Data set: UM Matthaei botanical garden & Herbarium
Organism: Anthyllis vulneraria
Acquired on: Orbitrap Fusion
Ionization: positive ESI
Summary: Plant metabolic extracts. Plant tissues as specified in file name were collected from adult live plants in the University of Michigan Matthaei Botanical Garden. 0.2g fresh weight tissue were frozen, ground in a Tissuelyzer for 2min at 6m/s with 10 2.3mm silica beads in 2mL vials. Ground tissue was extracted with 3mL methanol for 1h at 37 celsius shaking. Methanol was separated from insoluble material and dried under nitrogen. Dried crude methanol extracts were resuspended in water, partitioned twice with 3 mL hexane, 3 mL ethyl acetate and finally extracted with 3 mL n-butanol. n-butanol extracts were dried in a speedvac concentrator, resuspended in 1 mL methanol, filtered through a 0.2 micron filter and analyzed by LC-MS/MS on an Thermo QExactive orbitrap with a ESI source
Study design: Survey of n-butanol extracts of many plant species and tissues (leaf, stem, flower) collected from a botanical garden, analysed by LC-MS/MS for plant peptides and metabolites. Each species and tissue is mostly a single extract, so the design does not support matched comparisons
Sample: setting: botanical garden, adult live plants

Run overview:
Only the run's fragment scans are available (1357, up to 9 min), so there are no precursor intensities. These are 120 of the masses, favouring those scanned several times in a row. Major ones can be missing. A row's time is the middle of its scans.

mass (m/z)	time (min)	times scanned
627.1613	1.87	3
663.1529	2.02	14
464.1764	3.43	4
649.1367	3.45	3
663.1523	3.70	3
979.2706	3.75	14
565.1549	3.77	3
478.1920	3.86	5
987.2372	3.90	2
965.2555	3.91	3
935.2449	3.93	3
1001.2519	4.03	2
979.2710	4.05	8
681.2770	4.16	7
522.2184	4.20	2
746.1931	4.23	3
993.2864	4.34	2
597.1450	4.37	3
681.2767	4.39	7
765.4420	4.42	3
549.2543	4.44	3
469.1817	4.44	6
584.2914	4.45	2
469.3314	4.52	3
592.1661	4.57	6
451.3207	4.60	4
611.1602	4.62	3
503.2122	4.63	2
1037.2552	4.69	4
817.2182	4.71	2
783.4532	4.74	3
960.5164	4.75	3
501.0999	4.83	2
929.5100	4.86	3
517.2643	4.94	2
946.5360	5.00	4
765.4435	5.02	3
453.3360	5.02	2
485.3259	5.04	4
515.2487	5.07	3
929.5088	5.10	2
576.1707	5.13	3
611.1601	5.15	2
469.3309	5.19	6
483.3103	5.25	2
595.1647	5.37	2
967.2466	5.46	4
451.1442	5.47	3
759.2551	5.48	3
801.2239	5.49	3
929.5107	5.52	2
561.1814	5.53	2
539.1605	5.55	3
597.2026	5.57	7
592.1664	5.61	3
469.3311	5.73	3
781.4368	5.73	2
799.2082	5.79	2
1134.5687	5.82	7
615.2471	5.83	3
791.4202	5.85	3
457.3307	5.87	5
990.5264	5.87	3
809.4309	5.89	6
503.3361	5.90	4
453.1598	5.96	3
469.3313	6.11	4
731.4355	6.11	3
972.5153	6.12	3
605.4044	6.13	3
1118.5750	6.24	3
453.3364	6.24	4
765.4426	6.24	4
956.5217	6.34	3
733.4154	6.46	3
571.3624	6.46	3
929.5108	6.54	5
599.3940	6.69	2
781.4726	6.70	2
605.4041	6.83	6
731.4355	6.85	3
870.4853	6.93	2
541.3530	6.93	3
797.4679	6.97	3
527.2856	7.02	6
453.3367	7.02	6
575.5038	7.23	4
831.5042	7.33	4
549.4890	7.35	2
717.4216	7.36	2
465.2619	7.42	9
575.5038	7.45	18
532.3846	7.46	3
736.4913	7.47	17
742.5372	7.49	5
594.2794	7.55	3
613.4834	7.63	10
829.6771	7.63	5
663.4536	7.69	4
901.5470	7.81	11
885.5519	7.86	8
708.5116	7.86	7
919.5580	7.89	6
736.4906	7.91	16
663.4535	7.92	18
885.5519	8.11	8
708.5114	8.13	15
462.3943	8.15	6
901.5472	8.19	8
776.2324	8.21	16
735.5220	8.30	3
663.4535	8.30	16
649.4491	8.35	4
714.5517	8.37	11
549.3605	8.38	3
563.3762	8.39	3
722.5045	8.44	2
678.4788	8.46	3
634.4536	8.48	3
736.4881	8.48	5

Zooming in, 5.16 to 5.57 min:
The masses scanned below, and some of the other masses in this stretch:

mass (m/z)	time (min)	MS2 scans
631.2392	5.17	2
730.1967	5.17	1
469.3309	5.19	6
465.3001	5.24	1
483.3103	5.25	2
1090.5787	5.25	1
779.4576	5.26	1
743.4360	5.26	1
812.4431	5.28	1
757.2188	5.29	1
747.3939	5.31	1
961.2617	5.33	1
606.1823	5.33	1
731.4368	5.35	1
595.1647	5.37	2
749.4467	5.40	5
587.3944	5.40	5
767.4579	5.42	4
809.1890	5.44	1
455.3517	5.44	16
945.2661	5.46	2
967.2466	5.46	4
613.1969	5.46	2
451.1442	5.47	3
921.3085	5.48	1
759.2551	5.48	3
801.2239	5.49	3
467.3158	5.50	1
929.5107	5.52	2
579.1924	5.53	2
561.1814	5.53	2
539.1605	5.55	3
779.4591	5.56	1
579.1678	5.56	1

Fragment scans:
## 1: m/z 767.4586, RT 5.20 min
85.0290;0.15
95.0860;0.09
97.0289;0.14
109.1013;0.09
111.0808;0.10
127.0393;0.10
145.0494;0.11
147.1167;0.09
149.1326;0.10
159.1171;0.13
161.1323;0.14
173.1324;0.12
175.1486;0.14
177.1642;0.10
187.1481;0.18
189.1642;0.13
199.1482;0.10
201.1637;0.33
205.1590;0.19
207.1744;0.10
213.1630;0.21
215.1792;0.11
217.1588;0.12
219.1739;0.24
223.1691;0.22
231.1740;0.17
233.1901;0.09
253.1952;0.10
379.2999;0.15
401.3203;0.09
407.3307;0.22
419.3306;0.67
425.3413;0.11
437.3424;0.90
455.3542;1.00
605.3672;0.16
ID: Ion formula C41H67O13+; adduct and structure open. Class: Prenol lipids.
Candidates for C41H66O13 [M+H]+, with the chance of each: CC1(C)CCC23COC4(C=CC5C6(C)CCC(OC7OCC(O)C(O)C7OC7OC(CO)C(O)C(O)C7O)C(C)(CO)C6CCC5(C)C4(C)CC2O)C3C1 (in silico): 0.10 | not listed: 0.90

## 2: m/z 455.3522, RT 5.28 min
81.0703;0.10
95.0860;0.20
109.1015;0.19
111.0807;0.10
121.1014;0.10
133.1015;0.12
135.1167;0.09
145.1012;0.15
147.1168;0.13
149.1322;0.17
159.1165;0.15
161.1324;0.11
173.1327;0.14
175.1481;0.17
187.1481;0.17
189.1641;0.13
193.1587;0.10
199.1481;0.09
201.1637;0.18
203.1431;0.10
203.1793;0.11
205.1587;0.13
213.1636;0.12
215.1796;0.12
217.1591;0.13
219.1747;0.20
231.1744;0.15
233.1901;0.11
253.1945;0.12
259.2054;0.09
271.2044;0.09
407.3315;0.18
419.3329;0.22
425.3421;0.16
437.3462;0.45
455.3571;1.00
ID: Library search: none. No formula scored well. Neutral losses: CH2O to 425.3421, 2 H2O to 419.3329. Low-mass fragments fit 159.1165 C12H15+, 149.1322 C11H17+, 145.1012 C11H13+, 109.1015 C8H13+, 95.0860 C7H11+.

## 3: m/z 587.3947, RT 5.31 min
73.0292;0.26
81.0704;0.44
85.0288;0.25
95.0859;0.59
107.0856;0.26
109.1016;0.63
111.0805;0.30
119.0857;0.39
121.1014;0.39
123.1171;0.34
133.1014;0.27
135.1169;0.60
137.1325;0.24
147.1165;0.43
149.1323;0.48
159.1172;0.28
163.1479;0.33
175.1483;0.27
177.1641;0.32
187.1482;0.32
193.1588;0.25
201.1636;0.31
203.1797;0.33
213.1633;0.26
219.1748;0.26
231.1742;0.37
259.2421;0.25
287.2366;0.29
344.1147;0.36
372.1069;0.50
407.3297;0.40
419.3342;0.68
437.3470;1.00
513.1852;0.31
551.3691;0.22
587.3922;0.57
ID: Best ion formula, uncertain: C35H55O7+.

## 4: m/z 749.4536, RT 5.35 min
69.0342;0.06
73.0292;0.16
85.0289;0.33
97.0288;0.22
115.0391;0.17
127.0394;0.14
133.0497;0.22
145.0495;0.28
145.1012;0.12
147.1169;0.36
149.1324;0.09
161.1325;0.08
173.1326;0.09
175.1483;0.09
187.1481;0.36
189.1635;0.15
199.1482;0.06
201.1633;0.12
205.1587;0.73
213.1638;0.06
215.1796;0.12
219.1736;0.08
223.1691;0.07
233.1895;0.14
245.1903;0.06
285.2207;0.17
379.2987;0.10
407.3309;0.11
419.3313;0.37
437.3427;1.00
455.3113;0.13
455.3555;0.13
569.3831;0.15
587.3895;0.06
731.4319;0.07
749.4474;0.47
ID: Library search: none. No formula scored well. Low-mass fragments fit 147.1169 C11H15+, 115.0391 C5H7O3+, 97.0288 C5H5O2+, 85.0289 C4H5O2+, 73.0292 C3H5O2+.

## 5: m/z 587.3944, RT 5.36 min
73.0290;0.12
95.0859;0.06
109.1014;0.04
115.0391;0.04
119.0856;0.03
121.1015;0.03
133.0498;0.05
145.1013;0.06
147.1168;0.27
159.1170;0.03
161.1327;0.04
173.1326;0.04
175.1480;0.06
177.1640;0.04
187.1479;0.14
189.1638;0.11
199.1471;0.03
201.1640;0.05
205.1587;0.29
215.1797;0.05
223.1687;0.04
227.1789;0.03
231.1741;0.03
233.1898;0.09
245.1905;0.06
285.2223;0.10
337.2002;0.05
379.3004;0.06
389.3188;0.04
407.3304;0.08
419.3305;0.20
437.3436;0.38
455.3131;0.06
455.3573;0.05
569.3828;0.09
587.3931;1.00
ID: Ion formula C35H55O7+; adduct and structure open. Class: Prenol lipids.

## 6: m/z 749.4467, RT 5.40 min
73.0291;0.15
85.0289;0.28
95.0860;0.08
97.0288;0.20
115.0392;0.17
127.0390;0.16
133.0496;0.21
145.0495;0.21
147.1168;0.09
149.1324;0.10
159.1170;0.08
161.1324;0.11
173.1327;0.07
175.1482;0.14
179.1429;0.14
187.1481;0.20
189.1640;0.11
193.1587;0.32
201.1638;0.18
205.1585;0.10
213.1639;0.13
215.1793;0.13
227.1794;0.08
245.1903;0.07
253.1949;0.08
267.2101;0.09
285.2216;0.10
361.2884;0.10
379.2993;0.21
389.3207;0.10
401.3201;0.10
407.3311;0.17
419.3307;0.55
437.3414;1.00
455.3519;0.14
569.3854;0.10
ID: Ion formula C41H65O12+; adduct and structure open. Class: Prenol lipids.

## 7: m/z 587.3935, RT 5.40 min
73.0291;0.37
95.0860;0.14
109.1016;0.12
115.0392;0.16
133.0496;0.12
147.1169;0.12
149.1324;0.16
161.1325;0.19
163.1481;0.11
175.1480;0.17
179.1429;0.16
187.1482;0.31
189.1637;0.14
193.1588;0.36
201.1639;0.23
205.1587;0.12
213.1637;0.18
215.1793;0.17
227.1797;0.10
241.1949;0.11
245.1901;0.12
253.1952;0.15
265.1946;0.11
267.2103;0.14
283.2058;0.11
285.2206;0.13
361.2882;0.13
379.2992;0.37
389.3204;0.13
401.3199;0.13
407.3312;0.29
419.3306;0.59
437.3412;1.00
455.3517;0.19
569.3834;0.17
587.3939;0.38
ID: Ion formula C35H55O7+; adduct and structure open.

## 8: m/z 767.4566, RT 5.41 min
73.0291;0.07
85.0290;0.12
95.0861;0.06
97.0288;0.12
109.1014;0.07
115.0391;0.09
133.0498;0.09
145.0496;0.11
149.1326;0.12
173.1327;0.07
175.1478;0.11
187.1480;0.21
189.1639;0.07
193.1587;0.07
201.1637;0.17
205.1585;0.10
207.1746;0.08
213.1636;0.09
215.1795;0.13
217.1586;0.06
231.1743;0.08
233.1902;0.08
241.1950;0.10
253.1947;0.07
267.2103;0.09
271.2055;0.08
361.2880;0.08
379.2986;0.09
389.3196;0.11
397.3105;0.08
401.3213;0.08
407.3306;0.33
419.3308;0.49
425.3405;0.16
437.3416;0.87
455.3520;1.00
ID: Ion formula C41H67O13+; adduct and structure open. Class: Prenol lipids.
Candidates for C41H66O13 [M+H]+, with the chance of each: CC1(C)CCC23COC4(C=CC5C6(C)CCC(OC7OCC(O)C(O)C7OC7OC(CO)C(O)C(O)C7O)C(C)(CO)C6CCC5(C)C4(C)CC2O)C3C1 (in silico): 0.10 | not listed: 0.90

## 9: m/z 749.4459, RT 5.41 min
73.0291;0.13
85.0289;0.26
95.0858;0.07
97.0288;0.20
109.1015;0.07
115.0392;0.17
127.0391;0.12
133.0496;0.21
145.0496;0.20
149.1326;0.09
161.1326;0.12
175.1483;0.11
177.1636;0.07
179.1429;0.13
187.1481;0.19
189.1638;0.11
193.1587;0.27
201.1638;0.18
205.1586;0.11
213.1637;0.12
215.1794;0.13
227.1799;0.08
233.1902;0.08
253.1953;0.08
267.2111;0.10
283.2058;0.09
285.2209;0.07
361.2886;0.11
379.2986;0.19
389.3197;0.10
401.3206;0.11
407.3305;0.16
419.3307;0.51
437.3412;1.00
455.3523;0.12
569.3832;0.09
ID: Ion formula C41H65O12+; adduct and structure open. Class: Prenol lipids.

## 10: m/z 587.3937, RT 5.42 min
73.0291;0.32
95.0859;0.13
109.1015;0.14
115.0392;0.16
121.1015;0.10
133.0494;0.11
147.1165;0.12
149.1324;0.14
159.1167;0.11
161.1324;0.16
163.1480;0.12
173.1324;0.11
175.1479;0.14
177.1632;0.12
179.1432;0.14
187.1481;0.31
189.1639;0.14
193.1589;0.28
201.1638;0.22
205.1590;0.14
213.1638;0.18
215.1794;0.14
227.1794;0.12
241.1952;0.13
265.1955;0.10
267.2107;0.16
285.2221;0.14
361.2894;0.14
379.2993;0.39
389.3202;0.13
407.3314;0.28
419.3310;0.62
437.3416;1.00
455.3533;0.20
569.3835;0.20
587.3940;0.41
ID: Ion formula C35H55O7+; adduct and structure open. Class: Prenol lipids.

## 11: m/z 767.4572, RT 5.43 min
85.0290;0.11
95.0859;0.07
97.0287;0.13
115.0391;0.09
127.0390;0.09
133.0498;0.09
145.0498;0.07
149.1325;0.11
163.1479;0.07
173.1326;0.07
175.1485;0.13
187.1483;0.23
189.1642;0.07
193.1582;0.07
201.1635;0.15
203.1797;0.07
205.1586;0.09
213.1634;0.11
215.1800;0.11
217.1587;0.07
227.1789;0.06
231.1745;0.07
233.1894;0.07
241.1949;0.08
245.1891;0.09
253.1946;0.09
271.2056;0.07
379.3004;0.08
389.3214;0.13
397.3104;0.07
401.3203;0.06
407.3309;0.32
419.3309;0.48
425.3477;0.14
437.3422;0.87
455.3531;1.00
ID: Ion formula C41H67O13+; adduct and structure open. Class: Prenol lipids.
Candidates for C41H66O13 [M+H]+, with the chance of each: CC1(C)CCC23COC4(C=CC5C6(C)CCC(OC7OCC(O)C(O)C7OC7OC(CO)C(O)C(O)C7O)C(C)(CO)C6CCC5(C)C4(C)CC2O)C3C1 (in silico): 0.10 | not listed: 0.90

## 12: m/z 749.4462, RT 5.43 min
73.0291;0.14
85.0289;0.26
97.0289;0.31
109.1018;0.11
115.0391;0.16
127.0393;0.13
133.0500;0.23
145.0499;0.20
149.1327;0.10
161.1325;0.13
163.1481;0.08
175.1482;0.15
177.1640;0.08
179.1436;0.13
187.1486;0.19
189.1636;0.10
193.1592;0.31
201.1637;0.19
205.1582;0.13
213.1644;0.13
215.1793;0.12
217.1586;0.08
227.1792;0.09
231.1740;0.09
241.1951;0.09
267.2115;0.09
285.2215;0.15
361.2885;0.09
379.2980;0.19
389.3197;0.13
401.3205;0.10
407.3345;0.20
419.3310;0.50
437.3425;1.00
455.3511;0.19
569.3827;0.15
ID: Ion formula C41H65O12+; adduct and structure open.

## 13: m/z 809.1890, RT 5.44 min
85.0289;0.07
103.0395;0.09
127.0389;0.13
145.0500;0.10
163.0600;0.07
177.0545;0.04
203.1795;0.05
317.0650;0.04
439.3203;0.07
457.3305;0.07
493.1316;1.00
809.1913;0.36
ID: Likely formula C37H38O19 ([M+Na]+, ion C37H38NaO19+). Class: Flavonoids.

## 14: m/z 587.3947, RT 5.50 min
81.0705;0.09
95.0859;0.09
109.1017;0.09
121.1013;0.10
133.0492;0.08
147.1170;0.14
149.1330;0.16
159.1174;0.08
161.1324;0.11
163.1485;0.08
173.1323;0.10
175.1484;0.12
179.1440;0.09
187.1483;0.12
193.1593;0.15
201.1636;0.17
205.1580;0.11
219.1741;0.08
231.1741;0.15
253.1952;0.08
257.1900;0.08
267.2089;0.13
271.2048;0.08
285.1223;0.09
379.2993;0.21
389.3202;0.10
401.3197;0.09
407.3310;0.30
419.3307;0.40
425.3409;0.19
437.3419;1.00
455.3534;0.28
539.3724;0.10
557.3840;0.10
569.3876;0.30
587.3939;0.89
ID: Ion formula C35H55O7+; adduct and structure open.

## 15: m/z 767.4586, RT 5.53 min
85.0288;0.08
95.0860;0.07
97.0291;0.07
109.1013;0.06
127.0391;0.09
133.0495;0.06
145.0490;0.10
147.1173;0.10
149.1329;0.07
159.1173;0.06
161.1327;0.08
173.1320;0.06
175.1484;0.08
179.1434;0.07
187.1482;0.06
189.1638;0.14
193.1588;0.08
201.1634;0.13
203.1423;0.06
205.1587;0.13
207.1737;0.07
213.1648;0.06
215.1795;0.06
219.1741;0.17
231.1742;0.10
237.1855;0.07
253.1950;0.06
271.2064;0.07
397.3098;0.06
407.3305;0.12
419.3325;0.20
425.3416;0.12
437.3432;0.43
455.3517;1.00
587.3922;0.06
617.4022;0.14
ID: Ion formula C41H67O13+; adduct and structure open. Class: Prenol lipids.
Candidates for C41H66O13 [M+H]+, with the chance of each: CC1(C)CCC23COC4(C=CC5C6(C)CCC(OC7OCC(O)C(O)C7OC7OC(CO)C(O)C(O)C7O)C(C)(CO)C6CCC5(C)C4(C)CC2O)C3C1 (in silico): 0.10 | not listed: 0.90

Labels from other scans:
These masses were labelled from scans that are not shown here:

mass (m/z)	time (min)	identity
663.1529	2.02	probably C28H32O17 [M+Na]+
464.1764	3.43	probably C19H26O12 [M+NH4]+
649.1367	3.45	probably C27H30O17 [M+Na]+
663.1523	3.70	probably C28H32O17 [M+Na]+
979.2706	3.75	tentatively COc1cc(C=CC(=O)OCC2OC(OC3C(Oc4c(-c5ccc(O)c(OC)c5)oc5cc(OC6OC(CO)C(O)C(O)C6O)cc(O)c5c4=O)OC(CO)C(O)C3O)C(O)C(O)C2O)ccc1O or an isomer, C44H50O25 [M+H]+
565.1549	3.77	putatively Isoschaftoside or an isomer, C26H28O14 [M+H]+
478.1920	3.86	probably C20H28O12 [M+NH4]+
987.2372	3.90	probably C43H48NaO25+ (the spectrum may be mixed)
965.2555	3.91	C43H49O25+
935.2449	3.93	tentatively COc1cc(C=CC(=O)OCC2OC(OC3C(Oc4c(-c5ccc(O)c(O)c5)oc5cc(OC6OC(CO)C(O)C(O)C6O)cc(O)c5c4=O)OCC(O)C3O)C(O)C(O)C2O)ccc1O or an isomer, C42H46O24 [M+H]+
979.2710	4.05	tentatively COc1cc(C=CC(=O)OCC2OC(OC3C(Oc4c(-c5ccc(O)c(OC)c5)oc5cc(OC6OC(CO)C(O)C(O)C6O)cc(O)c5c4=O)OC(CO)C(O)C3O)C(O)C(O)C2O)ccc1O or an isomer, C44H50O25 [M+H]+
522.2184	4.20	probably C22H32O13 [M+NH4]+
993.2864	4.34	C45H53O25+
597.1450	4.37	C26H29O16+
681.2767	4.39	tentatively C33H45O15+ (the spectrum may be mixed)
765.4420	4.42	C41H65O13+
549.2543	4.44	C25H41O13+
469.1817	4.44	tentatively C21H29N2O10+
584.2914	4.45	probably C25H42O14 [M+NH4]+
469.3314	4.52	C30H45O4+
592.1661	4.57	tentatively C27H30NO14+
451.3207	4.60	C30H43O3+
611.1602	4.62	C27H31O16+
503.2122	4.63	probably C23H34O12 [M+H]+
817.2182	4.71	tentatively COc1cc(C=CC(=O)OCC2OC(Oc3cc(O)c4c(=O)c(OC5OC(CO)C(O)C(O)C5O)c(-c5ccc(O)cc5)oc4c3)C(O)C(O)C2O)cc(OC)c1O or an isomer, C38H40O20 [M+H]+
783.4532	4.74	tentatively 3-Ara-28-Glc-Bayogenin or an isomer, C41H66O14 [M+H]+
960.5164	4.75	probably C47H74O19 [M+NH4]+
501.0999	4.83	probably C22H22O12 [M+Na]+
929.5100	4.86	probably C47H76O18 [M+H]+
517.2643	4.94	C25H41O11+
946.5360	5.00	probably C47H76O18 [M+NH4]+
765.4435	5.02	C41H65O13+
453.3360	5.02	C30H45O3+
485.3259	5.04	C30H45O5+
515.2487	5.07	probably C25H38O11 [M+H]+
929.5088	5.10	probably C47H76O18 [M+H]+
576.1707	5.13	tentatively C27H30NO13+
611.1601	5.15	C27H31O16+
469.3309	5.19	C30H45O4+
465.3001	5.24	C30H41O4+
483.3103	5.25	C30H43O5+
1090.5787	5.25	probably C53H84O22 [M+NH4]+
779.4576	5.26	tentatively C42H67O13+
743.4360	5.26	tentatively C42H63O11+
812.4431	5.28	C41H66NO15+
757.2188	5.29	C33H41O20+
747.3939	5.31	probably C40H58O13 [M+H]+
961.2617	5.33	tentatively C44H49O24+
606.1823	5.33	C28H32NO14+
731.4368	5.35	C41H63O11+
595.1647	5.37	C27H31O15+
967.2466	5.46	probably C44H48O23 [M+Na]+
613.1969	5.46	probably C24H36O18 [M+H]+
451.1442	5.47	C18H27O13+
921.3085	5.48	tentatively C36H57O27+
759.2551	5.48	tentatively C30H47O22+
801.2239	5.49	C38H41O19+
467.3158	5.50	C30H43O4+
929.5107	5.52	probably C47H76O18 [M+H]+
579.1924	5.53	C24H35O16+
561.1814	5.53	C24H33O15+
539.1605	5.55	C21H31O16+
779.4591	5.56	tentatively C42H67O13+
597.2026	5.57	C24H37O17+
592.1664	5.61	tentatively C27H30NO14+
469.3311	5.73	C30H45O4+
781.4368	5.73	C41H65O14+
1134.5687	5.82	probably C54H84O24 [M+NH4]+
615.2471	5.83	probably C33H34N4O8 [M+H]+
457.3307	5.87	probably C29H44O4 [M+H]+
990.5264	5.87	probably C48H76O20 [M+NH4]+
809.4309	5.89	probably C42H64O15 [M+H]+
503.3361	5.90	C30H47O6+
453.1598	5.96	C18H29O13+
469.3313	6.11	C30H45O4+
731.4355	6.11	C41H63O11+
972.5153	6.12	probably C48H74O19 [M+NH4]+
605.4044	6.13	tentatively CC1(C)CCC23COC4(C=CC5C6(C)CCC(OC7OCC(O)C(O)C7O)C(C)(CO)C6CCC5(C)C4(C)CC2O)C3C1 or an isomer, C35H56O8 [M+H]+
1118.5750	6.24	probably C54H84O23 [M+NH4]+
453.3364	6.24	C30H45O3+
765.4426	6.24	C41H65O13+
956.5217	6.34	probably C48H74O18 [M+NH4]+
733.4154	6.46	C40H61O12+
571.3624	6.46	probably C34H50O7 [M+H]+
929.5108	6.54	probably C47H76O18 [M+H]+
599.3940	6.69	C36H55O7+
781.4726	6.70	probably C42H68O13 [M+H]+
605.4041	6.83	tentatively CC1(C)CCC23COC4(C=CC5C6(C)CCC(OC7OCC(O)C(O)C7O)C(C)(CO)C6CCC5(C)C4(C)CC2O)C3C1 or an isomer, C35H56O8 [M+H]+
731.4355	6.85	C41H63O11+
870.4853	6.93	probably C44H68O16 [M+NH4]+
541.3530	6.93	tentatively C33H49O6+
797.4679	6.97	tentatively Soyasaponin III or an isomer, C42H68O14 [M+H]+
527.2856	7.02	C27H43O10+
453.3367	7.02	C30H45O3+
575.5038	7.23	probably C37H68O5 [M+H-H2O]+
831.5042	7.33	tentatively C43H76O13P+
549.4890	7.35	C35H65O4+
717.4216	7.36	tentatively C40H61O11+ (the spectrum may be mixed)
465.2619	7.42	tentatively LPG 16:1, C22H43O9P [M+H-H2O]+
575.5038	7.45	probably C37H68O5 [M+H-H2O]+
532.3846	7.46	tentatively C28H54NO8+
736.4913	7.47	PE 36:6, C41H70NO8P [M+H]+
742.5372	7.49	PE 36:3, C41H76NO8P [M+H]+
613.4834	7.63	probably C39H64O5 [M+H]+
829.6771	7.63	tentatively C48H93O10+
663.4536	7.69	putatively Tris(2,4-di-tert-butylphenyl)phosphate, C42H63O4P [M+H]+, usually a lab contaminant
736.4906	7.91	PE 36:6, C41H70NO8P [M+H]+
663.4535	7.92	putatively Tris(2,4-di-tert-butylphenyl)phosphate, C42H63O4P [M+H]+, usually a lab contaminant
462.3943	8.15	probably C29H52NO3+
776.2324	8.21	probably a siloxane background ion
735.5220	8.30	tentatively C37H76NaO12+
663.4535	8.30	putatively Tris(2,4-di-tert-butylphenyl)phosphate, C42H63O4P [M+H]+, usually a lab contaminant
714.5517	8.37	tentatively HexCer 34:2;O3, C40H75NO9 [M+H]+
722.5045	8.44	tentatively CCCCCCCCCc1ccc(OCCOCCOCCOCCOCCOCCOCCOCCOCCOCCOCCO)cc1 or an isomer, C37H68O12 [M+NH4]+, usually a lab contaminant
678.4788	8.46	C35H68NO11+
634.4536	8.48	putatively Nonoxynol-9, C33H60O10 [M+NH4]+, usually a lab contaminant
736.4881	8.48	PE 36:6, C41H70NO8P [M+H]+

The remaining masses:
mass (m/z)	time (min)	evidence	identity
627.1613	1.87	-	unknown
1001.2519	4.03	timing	probably [M+Na]+ of the molecule that gives 979.2710 (C44H50O25)
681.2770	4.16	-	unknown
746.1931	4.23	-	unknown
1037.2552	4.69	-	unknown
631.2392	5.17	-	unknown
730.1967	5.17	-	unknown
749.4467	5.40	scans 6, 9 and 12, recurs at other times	C41H65O12+ (perhaps background, or a peak's tail)
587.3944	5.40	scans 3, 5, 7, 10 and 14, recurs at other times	tentatively C35H55O7+ (perhaps background, or a peak's tail)
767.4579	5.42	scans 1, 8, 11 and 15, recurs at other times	C41H67O13+ (perhaps background, or a peak's tail)
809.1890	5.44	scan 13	probably C37H38O19 [M+Na]+
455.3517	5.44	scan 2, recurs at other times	unknown (perhaps background, or a peak's tail)
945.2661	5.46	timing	probably [M+H]+ of the molecule that gives 967.2466 (C44H48O23)
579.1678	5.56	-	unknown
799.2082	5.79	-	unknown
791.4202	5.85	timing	probably [M+H-H2O]+ of the molecule that gives 809.4309 (C42H64O15)
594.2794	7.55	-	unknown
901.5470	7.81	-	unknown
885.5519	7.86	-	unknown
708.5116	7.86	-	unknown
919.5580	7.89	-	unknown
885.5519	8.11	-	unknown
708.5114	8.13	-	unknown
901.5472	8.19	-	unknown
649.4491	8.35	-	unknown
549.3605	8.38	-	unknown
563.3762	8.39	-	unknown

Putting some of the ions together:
- At 4.05 min, 2 masses probably come from one molecule, tentatively COc1cc(C=CC(=O)OCC2OC(OC3C(Oc4c(-c5ccc(O)c(OC)c5)oc5cc(OC6OC(CO)C(O)C(O)C6O)cc(O)c5c4=O)OC(CO)C(O)C3O)C(O)C(O)C2O)ccc1O or an isomer (C44H50O25): 979.2710 [M+H]+ and 1001.2519 [M+Na]+.
- At 5.46 min, 2 masses probably come from one molecule, C44H48O23: 967.2466 [M+Na]+ and 945.2661 [M+H]+.
- At 5.89 min, 2 masses probably come from one molecule, C42H64O15: 809.4309 [M+H]+ and 791.4202 [M+H-H2O]+.